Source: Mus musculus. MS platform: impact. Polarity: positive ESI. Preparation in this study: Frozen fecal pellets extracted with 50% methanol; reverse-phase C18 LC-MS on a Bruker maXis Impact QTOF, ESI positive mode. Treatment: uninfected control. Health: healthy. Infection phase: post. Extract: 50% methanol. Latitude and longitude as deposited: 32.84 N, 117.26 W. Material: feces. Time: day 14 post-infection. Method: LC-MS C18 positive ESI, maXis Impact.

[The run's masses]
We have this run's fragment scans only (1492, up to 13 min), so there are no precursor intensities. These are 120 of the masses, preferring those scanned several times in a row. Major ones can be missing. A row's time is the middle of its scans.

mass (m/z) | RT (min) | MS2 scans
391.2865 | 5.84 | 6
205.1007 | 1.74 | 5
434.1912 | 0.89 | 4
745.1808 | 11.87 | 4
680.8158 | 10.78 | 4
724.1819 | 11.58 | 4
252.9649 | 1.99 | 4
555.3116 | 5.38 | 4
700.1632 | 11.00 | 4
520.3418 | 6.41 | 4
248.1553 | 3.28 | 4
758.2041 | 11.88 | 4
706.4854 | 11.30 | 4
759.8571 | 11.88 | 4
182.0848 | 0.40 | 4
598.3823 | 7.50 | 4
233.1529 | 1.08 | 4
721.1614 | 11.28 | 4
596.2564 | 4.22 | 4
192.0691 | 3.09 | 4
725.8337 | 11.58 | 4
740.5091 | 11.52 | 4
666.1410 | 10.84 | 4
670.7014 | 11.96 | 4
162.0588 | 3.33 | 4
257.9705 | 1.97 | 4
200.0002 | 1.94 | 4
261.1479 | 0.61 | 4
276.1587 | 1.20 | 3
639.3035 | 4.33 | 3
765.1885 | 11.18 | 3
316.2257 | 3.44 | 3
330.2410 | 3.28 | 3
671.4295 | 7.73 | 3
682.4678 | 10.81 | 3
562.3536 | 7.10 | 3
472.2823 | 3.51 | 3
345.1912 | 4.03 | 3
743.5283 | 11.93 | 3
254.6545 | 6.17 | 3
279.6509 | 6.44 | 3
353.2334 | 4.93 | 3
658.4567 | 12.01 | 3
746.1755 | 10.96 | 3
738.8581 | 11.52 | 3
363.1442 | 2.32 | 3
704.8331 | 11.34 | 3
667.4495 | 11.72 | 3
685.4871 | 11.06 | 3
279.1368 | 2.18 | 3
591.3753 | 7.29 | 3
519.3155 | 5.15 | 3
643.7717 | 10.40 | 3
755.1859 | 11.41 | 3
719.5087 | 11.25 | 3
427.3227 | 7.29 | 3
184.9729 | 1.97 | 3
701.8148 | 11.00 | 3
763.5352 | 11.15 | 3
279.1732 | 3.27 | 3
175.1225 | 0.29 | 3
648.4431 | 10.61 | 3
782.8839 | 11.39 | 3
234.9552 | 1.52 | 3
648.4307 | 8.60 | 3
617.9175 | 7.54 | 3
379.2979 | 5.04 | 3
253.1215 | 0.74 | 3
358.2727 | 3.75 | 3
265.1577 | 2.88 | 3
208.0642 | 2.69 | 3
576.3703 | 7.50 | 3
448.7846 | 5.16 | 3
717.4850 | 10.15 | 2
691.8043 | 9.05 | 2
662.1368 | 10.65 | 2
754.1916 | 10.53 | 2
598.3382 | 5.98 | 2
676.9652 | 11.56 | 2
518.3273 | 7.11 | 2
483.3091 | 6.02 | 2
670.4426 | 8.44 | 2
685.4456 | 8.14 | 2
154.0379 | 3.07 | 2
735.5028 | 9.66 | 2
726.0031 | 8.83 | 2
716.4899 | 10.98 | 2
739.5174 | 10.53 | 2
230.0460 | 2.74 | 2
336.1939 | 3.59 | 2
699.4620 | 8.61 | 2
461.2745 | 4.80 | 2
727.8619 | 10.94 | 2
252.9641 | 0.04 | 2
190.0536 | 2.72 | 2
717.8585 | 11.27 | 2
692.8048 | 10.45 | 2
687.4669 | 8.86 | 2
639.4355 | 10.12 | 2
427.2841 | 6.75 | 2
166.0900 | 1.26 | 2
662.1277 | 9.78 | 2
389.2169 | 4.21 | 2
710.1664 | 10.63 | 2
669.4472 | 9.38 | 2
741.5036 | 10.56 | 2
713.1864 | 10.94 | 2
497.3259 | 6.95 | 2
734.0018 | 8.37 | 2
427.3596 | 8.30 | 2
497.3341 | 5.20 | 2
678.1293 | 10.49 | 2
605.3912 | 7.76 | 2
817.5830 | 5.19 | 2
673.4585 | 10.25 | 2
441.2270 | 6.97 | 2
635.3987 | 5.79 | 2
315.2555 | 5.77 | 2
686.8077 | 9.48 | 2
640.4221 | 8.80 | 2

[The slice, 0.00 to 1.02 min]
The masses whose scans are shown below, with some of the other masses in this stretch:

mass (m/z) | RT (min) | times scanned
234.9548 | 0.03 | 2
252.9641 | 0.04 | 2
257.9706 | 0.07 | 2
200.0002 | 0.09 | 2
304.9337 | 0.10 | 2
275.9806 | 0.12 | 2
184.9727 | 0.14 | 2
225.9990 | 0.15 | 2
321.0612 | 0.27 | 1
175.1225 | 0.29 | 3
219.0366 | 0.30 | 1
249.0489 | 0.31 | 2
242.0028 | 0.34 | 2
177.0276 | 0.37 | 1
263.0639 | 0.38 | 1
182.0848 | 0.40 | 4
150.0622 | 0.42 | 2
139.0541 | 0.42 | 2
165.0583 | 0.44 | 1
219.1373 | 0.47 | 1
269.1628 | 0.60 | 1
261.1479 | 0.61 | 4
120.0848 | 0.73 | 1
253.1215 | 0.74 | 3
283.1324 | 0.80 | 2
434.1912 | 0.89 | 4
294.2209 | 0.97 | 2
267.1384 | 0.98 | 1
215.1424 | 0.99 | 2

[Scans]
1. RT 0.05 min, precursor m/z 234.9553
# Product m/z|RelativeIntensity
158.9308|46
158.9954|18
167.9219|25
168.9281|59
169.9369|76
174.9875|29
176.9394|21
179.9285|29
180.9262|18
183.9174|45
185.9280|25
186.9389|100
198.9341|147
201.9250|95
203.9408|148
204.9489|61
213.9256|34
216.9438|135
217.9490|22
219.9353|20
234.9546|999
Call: Reads as inorganic or metal-containing ion. Estimated probability 0.80.

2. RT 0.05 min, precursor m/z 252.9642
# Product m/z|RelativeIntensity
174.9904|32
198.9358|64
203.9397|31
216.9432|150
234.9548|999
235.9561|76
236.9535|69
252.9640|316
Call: Reads as inorganic or metal-containing ion. Estimated probability 0.80.

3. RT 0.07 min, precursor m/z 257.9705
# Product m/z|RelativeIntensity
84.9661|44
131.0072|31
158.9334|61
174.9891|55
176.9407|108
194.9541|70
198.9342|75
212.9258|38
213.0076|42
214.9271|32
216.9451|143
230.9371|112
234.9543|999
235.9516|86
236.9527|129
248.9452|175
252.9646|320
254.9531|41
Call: Reads as inorganic or metal-containing ion. Estimated probability 0.80.

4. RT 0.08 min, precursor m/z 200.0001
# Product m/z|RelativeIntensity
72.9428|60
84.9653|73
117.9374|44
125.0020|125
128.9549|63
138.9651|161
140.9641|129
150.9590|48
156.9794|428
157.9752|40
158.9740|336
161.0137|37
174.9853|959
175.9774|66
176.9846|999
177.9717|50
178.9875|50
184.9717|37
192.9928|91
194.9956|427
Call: Reads as inorganic or metal-containing ion. Estimated probability 0.80.

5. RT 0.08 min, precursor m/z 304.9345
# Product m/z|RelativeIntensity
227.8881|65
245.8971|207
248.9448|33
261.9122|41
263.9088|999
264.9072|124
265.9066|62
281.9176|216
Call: Reads as inorganic or metal-containing ion. Estimated probability 0.80.

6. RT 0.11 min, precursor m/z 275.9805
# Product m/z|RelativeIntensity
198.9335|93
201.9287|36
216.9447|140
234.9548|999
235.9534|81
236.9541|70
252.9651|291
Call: Reads as inorganic or metal-containing ion. Estimated probability 0.80.

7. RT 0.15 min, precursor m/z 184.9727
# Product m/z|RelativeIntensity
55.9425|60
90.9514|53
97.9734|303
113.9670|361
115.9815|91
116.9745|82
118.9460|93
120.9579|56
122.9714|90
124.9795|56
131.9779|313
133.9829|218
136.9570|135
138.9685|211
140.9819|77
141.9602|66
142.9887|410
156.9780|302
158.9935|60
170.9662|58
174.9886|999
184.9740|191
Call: Reads as inorganic or metal-containing ion. Estimated probability 0.80.

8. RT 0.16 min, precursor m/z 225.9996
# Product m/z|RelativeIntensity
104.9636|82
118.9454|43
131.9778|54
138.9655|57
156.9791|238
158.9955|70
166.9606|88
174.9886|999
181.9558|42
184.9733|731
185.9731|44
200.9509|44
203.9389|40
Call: Reads as inorganic or metal-containing ion. Estimated probability 0.80.

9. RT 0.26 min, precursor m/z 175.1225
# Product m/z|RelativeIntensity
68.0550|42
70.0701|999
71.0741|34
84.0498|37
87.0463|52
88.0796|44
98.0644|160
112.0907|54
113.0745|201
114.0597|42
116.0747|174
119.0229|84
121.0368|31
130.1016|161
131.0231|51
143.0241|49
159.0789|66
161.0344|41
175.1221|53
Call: Mass differences fit CH3NO to 130.1016. Formula: undetermined. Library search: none.

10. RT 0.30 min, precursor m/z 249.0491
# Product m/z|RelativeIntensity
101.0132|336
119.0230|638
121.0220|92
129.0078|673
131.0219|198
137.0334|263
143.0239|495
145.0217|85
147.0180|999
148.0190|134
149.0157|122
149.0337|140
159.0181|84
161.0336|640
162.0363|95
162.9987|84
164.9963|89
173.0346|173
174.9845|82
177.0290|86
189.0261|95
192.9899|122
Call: Probably not a sample metabolite as such: calcium adduct ion, CaC11H14N2Cl+. Estimated probability 0.58.

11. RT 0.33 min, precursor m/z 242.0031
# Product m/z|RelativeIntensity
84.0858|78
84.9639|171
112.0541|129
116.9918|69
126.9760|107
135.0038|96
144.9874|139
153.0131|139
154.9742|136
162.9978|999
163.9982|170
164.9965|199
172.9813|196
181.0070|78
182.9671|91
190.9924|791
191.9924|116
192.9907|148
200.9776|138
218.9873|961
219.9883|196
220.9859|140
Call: Reads as inorganic or metal-containing ion. Estimated probability 0.80.

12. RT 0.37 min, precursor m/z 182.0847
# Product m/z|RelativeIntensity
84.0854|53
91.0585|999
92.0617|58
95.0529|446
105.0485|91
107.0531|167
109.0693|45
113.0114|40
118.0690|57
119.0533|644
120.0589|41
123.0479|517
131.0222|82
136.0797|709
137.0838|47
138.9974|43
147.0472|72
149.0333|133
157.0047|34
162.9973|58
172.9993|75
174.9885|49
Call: Mass differences fit CH2O2 to 136.0797, C2H5NO2 to 107.0531. Formula candidates: C6H16NO3S+, score 0.65. If right, neutral C6H15NO3S, [M+H]+. Assuming C6H16NO3S+: peaks explained: 147.0472 C6H11O2S+, 136.0797 C5H14NOS+, 123.0479 C4H11O2S+, 119.0533 C5H11OS+, 118.0690 C5H12NS+, 107.0531 C4H11OS+, 91.0585 C4H11S+. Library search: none.

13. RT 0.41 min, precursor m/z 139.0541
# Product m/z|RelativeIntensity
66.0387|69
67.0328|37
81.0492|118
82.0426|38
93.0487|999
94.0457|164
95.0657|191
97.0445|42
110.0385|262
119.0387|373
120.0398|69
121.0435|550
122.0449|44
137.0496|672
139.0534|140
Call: Mass differences fit H2O to 121.0435, CH2O2 to 93.0487. Formula: undetermined. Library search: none.

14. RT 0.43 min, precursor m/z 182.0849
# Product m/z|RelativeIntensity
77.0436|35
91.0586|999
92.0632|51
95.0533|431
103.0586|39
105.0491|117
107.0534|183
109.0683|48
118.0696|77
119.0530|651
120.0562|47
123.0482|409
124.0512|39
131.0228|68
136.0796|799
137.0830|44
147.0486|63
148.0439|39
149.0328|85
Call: Mass differences fit CH2O2 to 136.0796, C2H5NO2 to 107.0534. Formula candidates: C6H16NO3S+, score 0.77. If right, neutral C6H15NO3S, [M+H]+. Assuming C6H16NO3S+: fragments: 147.0486 C6H11O2S+, 136.0796 C5H14NOS+, 123.0482 C4H11O2S+, 119.0530 C5H11OS+, 118.0696 C5H12NS+, 107.0534 C4H11OS+, 91.0586 C4H11S+. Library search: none.

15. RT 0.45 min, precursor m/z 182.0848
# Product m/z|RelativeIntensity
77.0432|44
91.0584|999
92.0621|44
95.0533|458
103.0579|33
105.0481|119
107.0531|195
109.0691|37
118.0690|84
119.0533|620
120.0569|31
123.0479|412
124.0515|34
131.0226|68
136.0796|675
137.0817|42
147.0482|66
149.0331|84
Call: Mass differences fit CH2O2 to 136.0796, C2H5NO2 to 107.0531. Formula candidates: C6H16NO3S+, score 0.78. If right, neutral C6H15NO3S, [M+H]+. Assuming C6H16NO3S+: fragment formulas: 147.0482 C6H11O2S+, 136.0796 C5H14NOS+, 123.0479 C4H11O2S+, 119.0533 C5H11OS+, 118.0690 C5H12NS+, 107.0531 C4H11OS+, 91.0584 C4H11S+, 77.0432 C3H9S+. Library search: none.

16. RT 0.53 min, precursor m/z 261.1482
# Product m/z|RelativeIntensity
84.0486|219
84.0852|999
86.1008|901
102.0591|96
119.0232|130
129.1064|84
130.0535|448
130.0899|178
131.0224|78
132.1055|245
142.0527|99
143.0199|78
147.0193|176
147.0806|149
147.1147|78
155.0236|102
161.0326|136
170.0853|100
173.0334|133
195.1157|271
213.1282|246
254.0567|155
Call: Tentative composition C11H21N2O5+. This spectrum alone may not be enough to confirm it. Much of the strong signal is not assigned to this ion.

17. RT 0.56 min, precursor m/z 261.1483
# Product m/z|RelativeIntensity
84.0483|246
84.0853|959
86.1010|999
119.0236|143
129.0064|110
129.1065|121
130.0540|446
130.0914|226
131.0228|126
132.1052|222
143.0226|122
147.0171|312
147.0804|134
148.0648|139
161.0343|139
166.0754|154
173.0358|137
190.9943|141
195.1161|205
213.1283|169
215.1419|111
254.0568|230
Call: Tentative composition C11H21N2O5+. This scan alone may not settle the call. Much of the strong signal is not assigned to this ion.

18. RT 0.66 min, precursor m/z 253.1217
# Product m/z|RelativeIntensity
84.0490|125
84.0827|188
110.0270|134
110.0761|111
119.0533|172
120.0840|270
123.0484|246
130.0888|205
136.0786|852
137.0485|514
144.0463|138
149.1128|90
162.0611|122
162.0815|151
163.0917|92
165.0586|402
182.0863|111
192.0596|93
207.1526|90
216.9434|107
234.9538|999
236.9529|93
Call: Tentative composition C12H17N2O4+. This spectrum alone may not be enough to confirm it. Much of the strong signal is not assigned to this ion.

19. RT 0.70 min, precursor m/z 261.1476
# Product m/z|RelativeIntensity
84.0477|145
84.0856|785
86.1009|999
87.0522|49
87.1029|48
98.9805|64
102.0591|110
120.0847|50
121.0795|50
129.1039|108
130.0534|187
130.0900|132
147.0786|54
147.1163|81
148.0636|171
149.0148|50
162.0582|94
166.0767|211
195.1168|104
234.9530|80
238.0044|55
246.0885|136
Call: Tentative composition C11H21N2O5+. This scan alone may not settle the call. Much of the strong signal is not assigned to this ion.

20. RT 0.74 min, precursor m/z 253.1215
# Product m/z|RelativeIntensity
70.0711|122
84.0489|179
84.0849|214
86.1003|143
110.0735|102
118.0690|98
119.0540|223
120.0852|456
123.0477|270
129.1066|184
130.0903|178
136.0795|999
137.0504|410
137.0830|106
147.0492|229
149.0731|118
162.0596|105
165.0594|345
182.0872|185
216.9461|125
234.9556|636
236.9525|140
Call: Tentative composition C12H17N2O4+. This spectrum alone may not be enough to confirm it. Much of the strong signal is not assigned to this ion.

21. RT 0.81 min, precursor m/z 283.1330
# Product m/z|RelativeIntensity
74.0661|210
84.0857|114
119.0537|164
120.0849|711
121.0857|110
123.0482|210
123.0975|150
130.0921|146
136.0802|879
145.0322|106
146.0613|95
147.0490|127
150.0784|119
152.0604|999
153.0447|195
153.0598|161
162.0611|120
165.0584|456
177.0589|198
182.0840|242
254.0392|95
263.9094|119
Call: Tentative composition C13H19N2O5+. Much of the strong signal is not assigned to this ion.

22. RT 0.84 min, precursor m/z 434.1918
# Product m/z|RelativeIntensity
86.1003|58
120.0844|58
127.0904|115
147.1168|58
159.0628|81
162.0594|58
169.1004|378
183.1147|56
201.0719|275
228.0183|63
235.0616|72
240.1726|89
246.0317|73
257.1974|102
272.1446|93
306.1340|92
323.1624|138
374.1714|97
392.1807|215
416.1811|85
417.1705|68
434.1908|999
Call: Likely formula C17H31N5O4S2 ([M+H]+, ion C17H32N5O4S2+). This scan alone may not settle the call. Estimated probability 0.80.
Fragment ions: 120.0844 = C5H14NS+ | 147.1168 = C11H15+ | 162.0594 = C6H12NO2S+ | 169.1004 = C13H13+ | 183.1147 = C9H15N2O2+ | 240.1726 = C12H22N3O2+ | 272.1446 = C12H22N3O2S+ | 306.1340 = C12H24N3O2S2+ | 374.1714 = C15H28N5O2S2+ (C2H4O2 lost) | 392.1807 = C15H30N5O3S2+ (C2H2O lost) | 416.1811 = C17H30N5O3S2+ (H2O lost) | 434.1908 = C17H32N5O4S2+ (precursor)

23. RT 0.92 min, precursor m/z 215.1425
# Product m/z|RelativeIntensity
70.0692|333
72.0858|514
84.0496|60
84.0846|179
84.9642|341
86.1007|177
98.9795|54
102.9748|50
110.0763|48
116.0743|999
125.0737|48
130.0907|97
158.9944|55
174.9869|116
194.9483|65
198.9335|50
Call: Tentative composition C10H19N2O3+. This scan alone may not settle the call. Much of the strong signal is not assigned to this ion.

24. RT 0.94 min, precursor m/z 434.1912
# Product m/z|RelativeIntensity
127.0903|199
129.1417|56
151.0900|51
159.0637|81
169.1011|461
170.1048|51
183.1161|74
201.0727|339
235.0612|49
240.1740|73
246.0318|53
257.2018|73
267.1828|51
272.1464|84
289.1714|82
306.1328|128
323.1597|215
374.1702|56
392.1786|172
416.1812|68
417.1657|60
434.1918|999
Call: Likely formula C17H31N5O4S2 ([M+H]+, ion C17H32N5O4S2+). Estimated probability 0.84. Class: Carboxylic acids and derivatives.
Fragment ions: 151.0900 = C5H15N2OS+ | 169.1011 = C13H13+ | 183.1161 = C14H15+ | 267.1828 = C13H23N4O2+ | 272.1464 = C12H22N3O2S+ | 289.1714 = C12H25N4O2S+ | 306.1328 = C12H24N3O2S2+ | 323.1597 = C12H27N4O2S2+ | 374.1702 = C15H28N5O2S2+ (C2H4O2 lost) | 392.1786 = C15H30N5O3S2+ (C2H2O lost) | 416.1812 = C17H30N5O3S2+ (H2O lost) | 417.1657 = C17H29N4O4S2+ (NH3 lost) | 434.1918 = C17H32N5O4S2+ (precursor)

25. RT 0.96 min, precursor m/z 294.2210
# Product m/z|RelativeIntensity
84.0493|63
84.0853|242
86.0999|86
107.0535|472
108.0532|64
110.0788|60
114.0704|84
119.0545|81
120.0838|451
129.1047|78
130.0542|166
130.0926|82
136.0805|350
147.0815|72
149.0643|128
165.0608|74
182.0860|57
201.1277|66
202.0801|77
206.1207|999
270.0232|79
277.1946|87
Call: Tentative composition C16H28N3O2+. Much of the strong signal is not assigned to this ion.

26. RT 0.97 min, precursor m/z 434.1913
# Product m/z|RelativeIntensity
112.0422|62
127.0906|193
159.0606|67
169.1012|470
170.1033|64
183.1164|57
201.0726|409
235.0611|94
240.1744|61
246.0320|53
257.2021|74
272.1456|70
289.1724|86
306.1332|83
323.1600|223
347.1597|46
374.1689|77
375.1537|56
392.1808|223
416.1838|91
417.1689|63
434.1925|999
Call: Likely formula C17H31N5O4S2 ([M+H]+, ion C17H32N5O4S2+). Estimated probability 0.84. Class: Carboxylic acids and derivatives.
Fragment ions: 159.0606 = C6H11N2OS+ | 169.1012 = C13H13+ | 183.1164 = C14H15+ | 272.1456 = C12H22N3O2S+ | 289.1724 = C12H25N4O2S+ | 306.1332 = C12H24N3O2S2+ | 323.1600 = C12H27N4O2S2+ | 347.1597 = C14H27N4O2S2+ (C3H5NO2 lost) | 374.1689 = C15H28N5O2S2+ (C2H4O2 lost) | 375.1537 = C15H27N4O3S2+ (C2H5NO lost) | 392.1808 = C15H30N5O3S2+ (C2H2O lost) | 416.1838 = C17H30N5O3S2+ (H2O lost) | 417.1689 = C17H29N4O4S2+ (NH3 lost) | 434.1925 = C17H32N5O4S2+ (precursor)

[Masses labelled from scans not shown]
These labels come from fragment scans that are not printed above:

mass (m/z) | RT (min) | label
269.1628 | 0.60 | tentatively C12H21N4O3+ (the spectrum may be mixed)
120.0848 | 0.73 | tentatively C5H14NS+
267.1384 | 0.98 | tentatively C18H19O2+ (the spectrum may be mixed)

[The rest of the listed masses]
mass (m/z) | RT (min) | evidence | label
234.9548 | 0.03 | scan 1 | probably an inorganic or metal-containing ion
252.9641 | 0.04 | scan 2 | probably an inorganic or metal-containing ion
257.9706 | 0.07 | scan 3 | probably an inorganic or metal-containing ion
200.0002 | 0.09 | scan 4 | probably an inorganic or metal-containing ion
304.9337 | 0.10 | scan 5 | probably an inorganic or metal-containing ion
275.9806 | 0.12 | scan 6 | probably an inorganic or metal-containing ion
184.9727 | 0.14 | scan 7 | probably an inorganic or metal-containing ion
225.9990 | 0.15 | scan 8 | probably an inorganic or metal-containing ion
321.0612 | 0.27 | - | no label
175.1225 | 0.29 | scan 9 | no label
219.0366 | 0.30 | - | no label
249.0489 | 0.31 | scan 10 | probably a calcium adduct ion
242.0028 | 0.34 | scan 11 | probably an inorganic or metal-containing ion
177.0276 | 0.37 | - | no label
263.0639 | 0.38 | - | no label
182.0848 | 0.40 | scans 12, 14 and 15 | no label
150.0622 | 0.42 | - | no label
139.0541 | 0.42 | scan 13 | no label
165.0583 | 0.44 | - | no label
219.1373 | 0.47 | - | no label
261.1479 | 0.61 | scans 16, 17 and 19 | tentatively C11H21N2O5+ (the spectrum may be mixed)
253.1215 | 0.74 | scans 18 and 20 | tentatively C12H17N2O4+ (the spectrum may be mixed)
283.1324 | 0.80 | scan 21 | tentatively C13H19N2O5+ (the spectrum may be mixed)
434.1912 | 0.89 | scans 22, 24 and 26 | probably C17H31N5O4S2 [M+H]+
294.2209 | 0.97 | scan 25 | tentatively C16H28N3O2+ (the spectrum may be mixed)
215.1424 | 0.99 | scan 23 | tentatively C10H19N2O3+ (the spectrum may be mixed)